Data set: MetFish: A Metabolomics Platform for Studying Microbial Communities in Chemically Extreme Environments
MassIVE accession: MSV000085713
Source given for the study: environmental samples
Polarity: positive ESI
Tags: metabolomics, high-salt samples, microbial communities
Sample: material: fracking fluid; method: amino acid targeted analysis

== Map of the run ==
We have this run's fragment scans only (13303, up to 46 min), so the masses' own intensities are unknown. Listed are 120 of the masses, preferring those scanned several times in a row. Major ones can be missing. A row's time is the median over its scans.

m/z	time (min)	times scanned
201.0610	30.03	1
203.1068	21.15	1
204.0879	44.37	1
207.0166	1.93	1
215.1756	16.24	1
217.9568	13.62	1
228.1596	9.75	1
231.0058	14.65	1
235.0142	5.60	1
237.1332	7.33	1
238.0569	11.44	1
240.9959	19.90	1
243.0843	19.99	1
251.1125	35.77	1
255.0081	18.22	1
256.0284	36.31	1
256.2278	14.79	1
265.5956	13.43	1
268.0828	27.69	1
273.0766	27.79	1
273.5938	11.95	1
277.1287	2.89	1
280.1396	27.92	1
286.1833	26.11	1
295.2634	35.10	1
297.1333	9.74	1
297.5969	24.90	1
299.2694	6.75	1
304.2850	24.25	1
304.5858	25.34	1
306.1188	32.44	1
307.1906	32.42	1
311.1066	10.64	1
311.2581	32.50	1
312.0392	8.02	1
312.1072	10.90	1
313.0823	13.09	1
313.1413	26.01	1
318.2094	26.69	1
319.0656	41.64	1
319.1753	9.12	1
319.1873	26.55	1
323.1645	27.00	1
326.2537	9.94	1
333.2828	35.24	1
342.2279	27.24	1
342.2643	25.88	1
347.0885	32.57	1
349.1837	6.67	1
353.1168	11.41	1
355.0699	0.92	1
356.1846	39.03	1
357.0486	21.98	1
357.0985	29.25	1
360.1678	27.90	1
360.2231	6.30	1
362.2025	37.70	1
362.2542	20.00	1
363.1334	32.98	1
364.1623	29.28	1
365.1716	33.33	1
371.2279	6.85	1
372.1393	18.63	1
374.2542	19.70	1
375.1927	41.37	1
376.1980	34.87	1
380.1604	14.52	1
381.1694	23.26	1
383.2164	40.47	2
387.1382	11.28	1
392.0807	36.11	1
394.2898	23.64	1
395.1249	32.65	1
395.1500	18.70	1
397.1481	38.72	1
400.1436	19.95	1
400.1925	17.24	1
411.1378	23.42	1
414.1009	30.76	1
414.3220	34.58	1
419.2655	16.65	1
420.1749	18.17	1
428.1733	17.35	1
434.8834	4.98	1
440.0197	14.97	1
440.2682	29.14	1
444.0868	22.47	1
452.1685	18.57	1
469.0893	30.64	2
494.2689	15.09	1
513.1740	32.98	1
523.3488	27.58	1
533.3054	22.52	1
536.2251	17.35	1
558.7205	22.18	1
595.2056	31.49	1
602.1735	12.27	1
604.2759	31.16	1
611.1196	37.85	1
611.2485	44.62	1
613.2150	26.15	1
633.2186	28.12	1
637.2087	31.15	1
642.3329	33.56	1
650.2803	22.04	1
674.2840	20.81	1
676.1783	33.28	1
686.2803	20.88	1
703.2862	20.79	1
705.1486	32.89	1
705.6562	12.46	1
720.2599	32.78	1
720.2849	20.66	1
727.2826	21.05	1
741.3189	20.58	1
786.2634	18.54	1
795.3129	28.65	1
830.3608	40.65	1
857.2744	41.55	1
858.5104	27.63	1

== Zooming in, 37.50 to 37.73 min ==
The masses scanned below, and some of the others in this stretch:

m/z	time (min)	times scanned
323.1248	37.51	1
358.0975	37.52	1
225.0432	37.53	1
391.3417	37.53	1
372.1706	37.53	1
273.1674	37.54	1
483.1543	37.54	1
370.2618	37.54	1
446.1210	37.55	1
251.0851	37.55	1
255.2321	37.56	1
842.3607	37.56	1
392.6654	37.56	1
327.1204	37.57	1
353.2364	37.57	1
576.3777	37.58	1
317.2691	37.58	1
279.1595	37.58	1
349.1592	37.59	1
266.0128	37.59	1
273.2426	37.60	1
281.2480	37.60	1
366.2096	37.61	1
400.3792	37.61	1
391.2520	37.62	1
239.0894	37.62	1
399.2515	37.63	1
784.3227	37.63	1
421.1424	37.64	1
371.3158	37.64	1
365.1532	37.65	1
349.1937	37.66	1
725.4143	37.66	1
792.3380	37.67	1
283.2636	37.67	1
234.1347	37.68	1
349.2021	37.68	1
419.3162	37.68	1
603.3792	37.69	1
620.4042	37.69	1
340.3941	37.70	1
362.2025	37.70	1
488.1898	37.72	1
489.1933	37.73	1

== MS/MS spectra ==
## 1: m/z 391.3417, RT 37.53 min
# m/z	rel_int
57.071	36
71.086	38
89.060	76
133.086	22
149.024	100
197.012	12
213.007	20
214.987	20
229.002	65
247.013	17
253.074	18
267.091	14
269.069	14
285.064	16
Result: Ion C22H47O5+, likely [M+H]+ of C22H46O5; structure open.

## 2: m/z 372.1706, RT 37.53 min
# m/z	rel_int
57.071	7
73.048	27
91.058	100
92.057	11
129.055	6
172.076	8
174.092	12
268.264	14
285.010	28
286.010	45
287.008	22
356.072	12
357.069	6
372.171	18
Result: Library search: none. No formula scored well. Small ions: 57.071 C4H9+.

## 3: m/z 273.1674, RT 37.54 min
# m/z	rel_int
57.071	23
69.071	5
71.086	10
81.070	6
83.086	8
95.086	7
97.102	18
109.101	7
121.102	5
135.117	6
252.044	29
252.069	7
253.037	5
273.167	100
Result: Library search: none. No formula scored well. Small ions: 121.102 C9H13+, 109.101 C8H13+, 97.102 C7H13+, 95.086 C7H11+, 83.086 C6H11+, 81.070 C6H9+, 71.086 C5H11+, 69.071 C5H9+, 57.071 C4H9+.

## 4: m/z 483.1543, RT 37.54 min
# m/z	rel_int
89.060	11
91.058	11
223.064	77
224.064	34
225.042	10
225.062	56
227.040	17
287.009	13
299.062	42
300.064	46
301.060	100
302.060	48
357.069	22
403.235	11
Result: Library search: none. No formula scored well. Small ions: 89.060 C4H9O2+.

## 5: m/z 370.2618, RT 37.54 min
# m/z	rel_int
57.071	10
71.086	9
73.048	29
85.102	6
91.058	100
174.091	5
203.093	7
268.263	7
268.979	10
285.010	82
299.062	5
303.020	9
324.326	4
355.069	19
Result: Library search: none. No formula scored well. Small ions: 85.102 C6H13+, 71.086 C5H11+, 57.071 C4H9+.

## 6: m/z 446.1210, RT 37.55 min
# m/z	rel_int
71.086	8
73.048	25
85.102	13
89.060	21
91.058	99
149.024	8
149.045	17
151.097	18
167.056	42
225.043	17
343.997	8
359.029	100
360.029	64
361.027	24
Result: Reads as siloxane background ion. Estimated probability 0.95.

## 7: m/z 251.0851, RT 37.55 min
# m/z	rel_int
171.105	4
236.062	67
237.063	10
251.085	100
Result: [M+H]+ of C12H14N2O2S: Dansylamide, CN(C)c1cccc2c(S(N)(=O)=O)cccc12, or an isomer much like it. Estimated probability 0.99. Likely class: Naphthalenes.
Peak assignments:
  236.062: C11H12N2O2S+•
  251.085: C12H15N2O2S+ (precursor)
Ranked candidates for C12H14N2O2S [M+H]+:
  48% Dansylamide, CN(C)c1cccc2c(S(N)(=O)=O)cccc12
  52% something else

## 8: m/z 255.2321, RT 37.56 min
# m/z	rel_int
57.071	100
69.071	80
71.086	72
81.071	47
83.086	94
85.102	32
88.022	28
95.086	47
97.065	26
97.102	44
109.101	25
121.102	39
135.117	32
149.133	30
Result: Composition C16H31O2+; not identified further. Estimated probability 1.00. Likely class: Fatty Acyls.
Peak assignments:
  57.071: C4H9+
  69.071: C5H9+
  71.086: C5H11+
  81.071: C6H9+
  83.086: C6H11+
  85.102: C6H13+
  95.086: C7H11+
  97.065: C6H9O+
  97.102: C7H13+
  109.101: C8H13+
  121.102: C9H13+
  135.117: C10H15+

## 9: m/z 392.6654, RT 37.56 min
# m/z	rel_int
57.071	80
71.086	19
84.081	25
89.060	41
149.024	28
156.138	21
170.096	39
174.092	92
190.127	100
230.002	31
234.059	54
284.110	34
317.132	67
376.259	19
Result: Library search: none. No formula scored well. Small ions: 89.060 C4H9O2+, 84.081 C5H10N+, 71.086 C5H11+, 57.071 C4H9+.

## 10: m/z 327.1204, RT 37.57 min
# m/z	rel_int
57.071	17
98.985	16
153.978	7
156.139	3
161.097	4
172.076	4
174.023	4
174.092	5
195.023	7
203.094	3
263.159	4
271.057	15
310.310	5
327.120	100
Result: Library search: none. No formula scored well. Small ions: 57.071 C4H9+.

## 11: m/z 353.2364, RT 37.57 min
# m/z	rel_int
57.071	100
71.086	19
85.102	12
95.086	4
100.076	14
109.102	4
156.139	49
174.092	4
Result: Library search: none. Candidate ion formulas, none certain: C18H33N4OS+ 0.09. Small ions: 100.076 C5H10NO+, 85.102 C6H13+, 71.086 C5H11+, 57.071 C4H9+.

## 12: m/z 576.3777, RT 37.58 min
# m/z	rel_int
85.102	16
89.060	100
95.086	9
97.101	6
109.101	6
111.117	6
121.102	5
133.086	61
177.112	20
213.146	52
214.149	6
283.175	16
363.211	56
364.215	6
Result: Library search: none. No formula scored well. Small ions: 121.102 C9H13+, 111.117 C8H15+, 109.101 C8H13+, 97.101 C7H13+, 95.086 C7H11+, 89.060 C4H9O2+, 85.102 C6H13+.

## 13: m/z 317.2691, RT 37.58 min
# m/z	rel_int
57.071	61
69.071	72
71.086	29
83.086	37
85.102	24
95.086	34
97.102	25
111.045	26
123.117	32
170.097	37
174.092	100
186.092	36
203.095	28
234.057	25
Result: Ion C18H37O4+, likely [M+H]+ of C18H36O4; structure open. Estimated probability 0.80.
Peak assignments:
  57.071: C4H9+
  69.071: C5H9+
  71.086: C5H11+
  83.086: C6H11+
  85.102: C6H13+
  95.086: C7H11+
  97.102: C7H13+
  111.045: C6H7O2+
  123.117: C9H15+

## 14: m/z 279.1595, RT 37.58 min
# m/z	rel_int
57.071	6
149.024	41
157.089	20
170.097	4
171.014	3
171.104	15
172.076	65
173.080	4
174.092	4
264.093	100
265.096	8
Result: Ion C16H23O4+, likely [M+H]+ of C16H22O4; structure open.

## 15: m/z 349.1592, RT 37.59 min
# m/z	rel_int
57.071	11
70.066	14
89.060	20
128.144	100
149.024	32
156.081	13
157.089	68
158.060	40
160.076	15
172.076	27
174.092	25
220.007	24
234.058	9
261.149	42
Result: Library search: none. Candidate ion formulas, none certain: C18H25N2O3S+ 0.26. Small ions: 156.081 C11H10N+, 128.144 C8H18N+, 89.060 C4H9O2+, 70.066 C4H8N+, 57.071 C4H9+.

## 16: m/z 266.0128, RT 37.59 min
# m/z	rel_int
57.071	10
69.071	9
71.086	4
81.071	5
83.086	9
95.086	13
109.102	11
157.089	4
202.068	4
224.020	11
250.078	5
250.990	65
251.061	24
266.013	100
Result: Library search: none. No formula scored well. Small ions: 57.071 C4H9+.

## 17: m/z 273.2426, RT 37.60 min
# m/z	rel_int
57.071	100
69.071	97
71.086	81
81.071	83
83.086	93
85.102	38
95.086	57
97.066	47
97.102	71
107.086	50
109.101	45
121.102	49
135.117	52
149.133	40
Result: Ion C16H33O3+, likely [M+H]+ of C16H32O3; structure open. Estimated probability 0.99. Likely class: Fatty Acyls.
Peak assignments:
  57.071: C4H9+
  69.071: C5H9+
  71.086: C5H11+
  81.071: C6H9+
  83.086: C6H11+
  85.102: C6H13+
  95.086: C7H11+
  97.066: C6H9O+
  97.102: C7H13+
  107.086: C8H11+
  109.101: C8H13+
  121.102: C9H13+
  135.117: C10H15+
  149.133: C11H17+

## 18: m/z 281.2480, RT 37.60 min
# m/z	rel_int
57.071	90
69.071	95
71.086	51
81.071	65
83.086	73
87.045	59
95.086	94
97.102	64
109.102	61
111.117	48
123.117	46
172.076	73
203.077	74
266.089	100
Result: Composition C18H33O2+; not identified further. Estimated probability 1.00.
Peak assignments:
  57.071: C4H9+
  69.071: C5H9+
  71.086: C5H11+
  81.071: C6H9+
  83.086: C6H11+
  87.045: C4H7O2+
  95.086: C7H11+
  97.102: C7H13+
  109.102: C8H13+
  111.117: C8H15+
  123.117: C9H15+

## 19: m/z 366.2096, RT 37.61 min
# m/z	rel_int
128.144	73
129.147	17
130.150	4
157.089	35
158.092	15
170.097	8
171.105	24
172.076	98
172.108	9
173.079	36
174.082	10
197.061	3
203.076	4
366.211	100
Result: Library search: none. No formula scored well. Small ions: 128.144 C8H18N+.

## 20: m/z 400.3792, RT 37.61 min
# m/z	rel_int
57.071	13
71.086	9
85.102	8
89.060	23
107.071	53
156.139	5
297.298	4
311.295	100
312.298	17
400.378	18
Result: Composition C24H50NO3+; not identified further. Estimated probability 0.96.
Peak assignments:
  57.071: C4H9+
  71.086: C5H11+
  85.102: C6H13+
  107.071: C4H11O3+
  156.139: C9H18NO+
  311.295: C20H39O2+ loss of C4H11NO
  400.378: C24H50NO3+ (precursor)
Ranked candidates for C24H50NO3 [M]+:
  37% 2-hydroxyethyl-dimethyl-(2-octadecanoyloxyethyl)azanium, CCCCCCCCCCCCCCCCCC(=O)OCC[N+](C)(C)CCO
  63% something else

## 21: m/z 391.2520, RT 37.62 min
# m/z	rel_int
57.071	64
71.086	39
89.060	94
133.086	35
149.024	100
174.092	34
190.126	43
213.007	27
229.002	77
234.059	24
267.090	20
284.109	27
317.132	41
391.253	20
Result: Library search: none. No formula scored well. Small ions: 133.086 C6H13O3+, 89.060 C4H9O2+, 71.086 C5H11+, 57.071 C4H9+.

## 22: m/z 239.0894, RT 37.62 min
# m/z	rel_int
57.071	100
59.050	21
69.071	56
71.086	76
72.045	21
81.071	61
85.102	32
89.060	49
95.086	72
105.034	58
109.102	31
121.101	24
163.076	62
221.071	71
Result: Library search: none. No formula scored well. Small ions: 109.102 C8H13+, 95.086 C7H11+, 89.060 C4H9O2+, 85.102 C6H13+, 81.071 C6H9+, 72.045 C3H6NO+, 71.086 C5H11+, 69.071 C5H9+, 59.050 C3H7O+, 57.071 C4H9+.

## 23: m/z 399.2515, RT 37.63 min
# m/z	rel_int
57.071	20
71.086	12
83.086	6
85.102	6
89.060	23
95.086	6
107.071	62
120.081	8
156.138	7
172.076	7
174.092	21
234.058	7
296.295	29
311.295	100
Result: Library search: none. No formula scored well. Small ions: 120.081 C8H10N+, 107.071 C4H11O3+, 95.086 C7H11+, 89.060 C4H9O2+, 85.102 C6H13+, 83.086 C6H11+, 71.086 C5H11+, 57.071 C4H9+.

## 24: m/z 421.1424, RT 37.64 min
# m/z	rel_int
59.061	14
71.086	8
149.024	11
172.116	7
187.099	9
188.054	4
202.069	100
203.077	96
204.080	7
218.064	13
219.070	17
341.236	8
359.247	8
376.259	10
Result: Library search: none. Candidate ion formulas, none certain: C20H25N2O6S+ 0.10. Mass differences fit C8H13NO5 to 218.064. Small ions: 71.086 C5H11+, 59.061 C2H7N2+.

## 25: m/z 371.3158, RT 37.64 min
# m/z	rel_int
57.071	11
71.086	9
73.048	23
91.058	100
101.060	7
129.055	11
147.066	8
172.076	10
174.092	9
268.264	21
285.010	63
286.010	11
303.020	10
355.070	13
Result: Composition C22H43O4+; not identified further. Some main peaks are unassigned, so the spectrum may be mixed.

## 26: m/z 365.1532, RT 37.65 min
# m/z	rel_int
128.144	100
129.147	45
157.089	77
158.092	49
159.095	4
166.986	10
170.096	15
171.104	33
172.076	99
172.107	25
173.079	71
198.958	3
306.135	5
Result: Ion C18H25N2O4S+, likely [M+H]+ of C18H24N2O4S; structure open. Estimated probability 0.93.
Peak assignments:
  128.144: C8H18N+
  157.089: C11H11N+•
  172.076: C11H10NO+
Ranked candidates for C18H24N2O4S [M+H]+:
  8% CC(C)CC(NS(=O)(=O)c1cccc2c(N(C)C)cccc12)C(=O)O
  7% CCC(C)C(NS(=O)(=O)c1cccc2c(N(C)C)cccc12)C(=O)O
  85% something else

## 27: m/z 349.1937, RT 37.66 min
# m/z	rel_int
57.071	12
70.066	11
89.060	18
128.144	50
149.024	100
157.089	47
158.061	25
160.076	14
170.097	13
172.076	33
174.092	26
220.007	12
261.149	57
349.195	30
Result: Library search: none. No formula scored well. Small ions: 128.144 C8H18N+, 89.060 C4H9O2+, 70.066 C4H8N+, 57.071 C4H9+.

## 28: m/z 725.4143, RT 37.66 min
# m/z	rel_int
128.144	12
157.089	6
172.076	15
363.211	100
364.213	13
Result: Tentative composition C40H61N4O4S2+. Estimated probability 0.64.
Peak assignments:
  128.144: C8H18N+
  172.076: C11H10NO+
  363.211: C20H31N2O2S+

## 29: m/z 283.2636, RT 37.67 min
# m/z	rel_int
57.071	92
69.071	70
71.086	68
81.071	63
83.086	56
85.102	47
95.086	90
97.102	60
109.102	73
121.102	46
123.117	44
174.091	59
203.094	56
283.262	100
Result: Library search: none. No formula scored well. Small ions: 123.117 C9H15+, 109.102 C8H13+, 97.102 C7H13+, 95.086 C7H11+, 85.102 C6H13+, 83.086 C6H11+, 81.071 C6H9+, 71.086 C5H11+, 69.071 C5H9+, 57.071 C4H9+.

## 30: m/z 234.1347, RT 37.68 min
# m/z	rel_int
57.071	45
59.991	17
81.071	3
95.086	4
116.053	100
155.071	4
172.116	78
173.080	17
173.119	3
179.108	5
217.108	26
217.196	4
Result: Ion C11H24NS2+, likely [M+H]+ of C11H23NS2; structure open. Estimated probability 0.96.
Peak assignments:
  57.071: C4H9+
  59.991: CH2NS+
  116.053: C5H10NS+
  172.116: C9H18NS+ loss of C2H6S
Ranked candidates for C11H23NS2 [M+H]+:
  43% ethyl N,N-dibutylcarbamodithioate, CCCCN(CCCC)C(=S)SCC
  13% ethyl N,N-bis(2-methylpropyl)carbamodithioate, CCSC(=S)N(CC(C)C)CC(C)C
  44% something else

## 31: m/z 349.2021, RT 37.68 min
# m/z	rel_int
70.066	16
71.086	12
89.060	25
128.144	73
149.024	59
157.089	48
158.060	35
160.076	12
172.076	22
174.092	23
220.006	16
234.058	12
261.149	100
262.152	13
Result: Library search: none. No formula scored well. Small ions: 128.144 C8H18N+, 89.060 C4H9O2+, 71.086 C5H11+, 70.066 C4H8N+.

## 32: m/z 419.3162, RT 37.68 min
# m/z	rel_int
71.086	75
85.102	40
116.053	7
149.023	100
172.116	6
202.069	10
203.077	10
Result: Ion C26H43O4+, likely [M+H]+ of C26H42O4; structure open. Estimated probability 0.96. Likely class: Benzene and substituted derivatives.
Peak assignments:
  71.086: C5H11+
  85.102: C6H13+
  149.023: C8H5O3+

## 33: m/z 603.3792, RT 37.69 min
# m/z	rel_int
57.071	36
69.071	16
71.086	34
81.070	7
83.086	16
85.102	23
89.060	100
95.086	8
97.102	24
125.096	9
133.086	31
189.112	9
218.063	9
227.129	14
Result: Ion C28H59O11S+, likely [M+H]+ of C28H58O11S; structure open. Estimated probability 0.90. Likely class: Organic sulfuric acids and derivatives.
Peak assignments:
  57.071: C4H9+
  69.071: C5H9+
  71.086: C5H11+
  81.070: C6H9+
  83.086: C6H11+
  85.102: C6H13+
  89.060: C4H9O2+
  95.086: C7H11+
  97.102: C7H13+
  125.096: C8H13O+
  133.086: C6H13O3+
  189.112: C9H17O4+
  227.129: C12H19O4+
Ranked candidates for C28H58O11S [M+H]+:
  53% CCCCCCCCCCCCCCOCCOCCOCCOCCOCCOCCOCCOS(=O)(=O)O
  47% something else

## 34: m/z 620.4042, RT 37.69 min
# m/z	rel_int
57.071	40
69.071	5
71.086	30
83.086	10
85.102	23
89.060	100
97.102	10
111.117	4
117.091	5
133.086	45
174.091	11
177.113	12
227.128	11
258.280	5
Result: Appears at about the same time as scan 33, and the two masses fit one molecule, C28H58O11S, as [M+H]+ there and [M+NH4]+ here. So this ion is probably C28H62NO11S+.
Peak assignments:
  57.071: C4H9+
  69.071: C5H9+
  71.086: C5H11+
  83.086: C6H11+
  85.102: C6H13+
  89.060: C4H9O2+
  97.102: C7H13+
  111.117: C8H15+
  117.091: C6H13O2+
  133.086: C6H13O3+
  177.113: C8H17O4+
  258.280: C16H36NO+

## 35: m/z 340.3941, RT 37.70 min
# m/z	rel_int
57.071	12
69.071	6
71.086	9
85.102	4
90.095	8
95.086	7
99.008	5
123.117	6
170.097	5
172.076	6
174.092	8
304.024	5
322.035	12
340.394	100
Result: Tentative composition C23H50N+.

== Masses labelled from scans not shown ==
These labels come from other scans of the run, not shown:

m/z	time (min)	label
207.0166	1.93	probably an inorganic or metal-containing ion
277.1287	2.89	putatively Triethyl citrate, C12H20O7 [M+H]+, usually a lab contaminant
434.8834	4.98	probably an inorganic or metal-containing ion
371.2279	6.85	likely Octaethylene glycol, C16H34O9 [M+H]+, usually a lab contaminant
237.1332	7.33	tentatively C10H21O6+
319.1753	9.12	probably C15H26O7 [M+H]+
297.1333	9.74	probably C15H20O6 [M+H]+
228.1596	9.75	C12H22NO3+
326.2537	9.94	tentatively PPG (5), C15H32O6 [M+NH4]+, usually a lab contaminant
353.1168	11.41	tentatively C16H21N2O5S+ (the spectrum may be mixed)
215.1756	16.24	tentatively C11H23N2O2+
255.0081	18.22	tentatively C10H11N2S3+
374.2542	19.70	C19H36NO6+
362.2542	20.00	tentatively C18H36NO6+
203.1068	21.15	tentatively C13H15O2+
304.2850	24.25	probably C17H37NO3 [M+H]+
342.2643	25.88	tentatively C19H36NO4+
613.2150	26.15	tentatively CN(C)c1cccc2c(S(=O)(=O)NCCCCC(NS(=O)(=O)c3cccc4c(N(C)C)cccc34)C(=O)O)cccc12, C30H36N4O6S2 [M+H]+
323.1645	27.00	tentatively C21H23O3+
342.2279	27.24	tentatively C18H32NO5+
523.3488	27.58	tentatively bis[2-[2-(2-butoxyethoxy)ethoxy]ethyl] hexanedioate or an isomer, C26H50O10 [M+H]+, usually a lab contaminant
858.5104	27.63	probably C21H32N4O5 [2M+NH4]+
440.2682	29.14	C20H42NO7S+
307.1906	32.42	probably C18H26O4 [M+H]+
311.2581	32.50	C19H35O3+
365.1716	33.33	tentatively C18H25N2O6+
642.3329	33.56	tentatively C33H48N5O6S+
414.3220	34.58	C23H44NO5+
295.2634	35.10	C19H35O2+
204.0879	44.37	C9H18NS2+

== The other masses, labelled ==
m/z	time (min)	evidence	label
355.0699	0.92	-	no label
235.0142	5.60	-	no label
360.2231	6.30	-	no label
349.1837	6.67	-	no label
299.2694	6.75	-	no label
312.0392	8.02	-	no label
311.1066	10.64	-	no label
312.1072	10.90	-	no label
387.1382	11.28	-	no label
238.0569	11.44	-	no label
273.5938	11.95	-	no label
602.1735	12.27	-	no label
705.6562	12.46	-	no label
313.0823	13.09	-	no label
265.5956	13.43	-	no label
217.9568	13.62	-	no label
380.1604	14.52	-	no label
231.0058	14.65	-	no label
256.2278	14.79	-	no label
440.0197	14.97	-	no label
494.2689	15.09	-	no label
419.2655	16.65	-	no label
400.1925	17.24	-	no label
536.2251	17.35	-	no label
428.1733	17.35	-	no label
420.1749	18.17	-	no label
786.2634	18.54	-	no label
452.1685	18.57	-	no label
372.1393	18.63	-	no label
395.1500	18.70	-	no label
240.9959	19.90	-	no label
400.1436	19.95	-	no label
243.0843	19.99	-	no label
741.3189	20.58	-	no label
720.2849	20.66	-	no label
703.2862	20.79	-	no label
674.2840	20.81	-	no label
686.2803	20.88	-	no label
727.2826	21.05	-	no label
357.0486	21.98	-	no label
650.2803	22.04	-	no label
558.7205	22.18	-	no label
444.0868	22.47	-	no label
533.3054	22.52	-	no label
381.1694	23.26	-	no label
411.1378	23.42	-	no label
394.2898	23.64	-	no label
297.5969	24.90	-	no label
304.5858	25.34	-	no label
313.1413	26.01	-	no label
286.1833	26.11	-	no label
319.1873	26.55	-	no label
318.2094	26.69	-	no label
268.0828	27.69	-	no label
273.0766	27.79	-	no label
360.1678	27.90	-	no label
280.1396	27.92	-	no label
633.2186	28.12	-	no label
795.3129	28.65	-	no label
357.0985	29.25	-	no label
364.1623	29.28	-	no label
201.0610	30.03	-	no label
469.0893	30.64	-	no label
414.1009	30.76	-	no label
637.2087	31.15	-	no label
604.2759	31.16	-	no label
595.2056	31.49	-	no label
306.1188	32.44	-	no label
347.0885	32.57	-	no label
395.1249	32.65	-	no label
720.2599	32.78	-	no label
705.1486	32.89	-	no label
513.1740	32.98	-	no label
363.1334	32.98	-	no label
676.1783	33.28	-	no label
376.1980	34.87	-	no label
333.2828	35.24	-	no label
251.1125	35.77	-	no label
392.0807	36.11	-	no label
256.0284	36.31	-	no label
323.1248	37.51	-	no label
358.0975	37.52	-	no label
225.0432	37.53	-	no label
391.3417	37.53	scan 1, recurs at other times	probably C22H46O5 [M+H]+ (perhaps background, or a peak's tail)
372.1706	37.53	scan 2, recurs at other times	no label (perhaps background, or a peak's tail)
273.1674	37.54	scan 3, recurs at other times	no label (perhaps background, or a peak's tail)
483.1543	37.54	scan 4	no label
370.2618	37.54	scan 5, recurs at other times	no label (perhaps background, or a peak's tail)
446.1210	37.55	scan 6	probably a siloxane background ion
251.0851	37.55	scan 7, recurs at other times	Dansylamide or an isomer, C12H14N2O2S [M+H]+ (perhaps background, or a peak's tail)
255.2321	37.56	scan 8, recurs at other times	C16H31O2+ (perhaps background, or a peak's tail)
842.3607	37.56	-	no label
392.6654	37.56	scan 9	no label
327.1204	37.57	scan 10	no label
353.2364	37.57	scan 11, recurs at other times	no label (perhaps background, or a peak's tail)
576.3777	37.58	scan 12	no label
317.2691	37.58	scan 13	probably C18H36O4 [M+H]+
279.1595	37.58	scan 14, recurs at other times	probably C16H22O4 [M+H]+ (perhaps background, or a peak's tail)
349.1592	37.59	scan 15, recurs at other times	no label (perhaps background, or a peak's tail)
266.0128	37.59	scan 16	no label
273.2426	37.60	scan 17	probably C16H32O3 [M+H]+
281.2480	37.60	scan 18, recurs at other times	C18H33O2+ (perhaps background, or a peak's tail)
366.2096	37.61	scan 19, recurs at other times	no label (perhaps background, or a peak's tail)
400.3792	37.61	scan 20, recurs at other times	C24H50NO3+ (perhaps background, or a peak's tail)
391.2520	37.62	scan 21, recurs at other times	no label (perhaps background, or a peak's tail)
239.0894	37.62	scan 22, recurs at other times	no label (perhaps background, or a peak's tail)
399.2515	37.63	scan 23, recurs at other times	no label (perhaps background, or a peak's tail)
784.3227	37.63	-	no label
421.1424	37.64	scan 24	no label
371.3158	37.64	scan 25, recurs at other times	probably C22H43O4+ (the spectrum may be mixed) (perhaps background, or a peak's tail)
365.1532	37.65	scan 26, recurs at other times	probably C18H24N2O4S [M+H]+ (perhaps background, or a peak's tail)
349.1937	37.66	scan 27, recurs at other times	no label (perhaps background, or a peak's tail)
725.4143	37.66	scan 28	tentatively C40H61N4O4S2+
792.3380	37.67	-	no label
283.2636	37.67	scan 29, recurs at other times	no label (perhaps background, or a peak's tail)
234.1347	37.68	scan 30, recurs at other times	probably C11H23NS2 [M+H]+ (perhaps background, or a peak's tail)
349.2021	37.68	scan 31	no label
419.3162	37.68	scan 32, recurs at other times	probably C26H42O4 [M+H]+ (perhaps background, or a peak's tail)
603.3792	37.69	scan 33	probably C28H58O11S [M+H]+
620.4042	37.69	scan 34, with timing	probably [M+NH4]+ of the molecule that gives 603.3792 (C28H58O11S)
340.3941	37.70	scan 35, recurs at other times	tentatively C23H50N+ (perhaps background, or a peak's tail)
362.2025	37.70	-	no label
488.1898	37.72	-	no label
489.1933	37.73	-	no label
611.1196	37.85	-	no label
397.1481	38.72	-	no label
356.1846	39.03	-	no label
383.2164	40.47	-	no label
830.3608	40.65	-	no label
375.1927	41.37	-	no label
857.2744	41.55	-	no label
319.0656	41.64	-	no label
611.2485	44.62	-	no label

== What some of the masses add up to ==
- At 37.69 min, 2 masses probably come from one molecule, C28H58O11S: 603.3792 [M+H]+ and 620.4042 [M+NH4]+.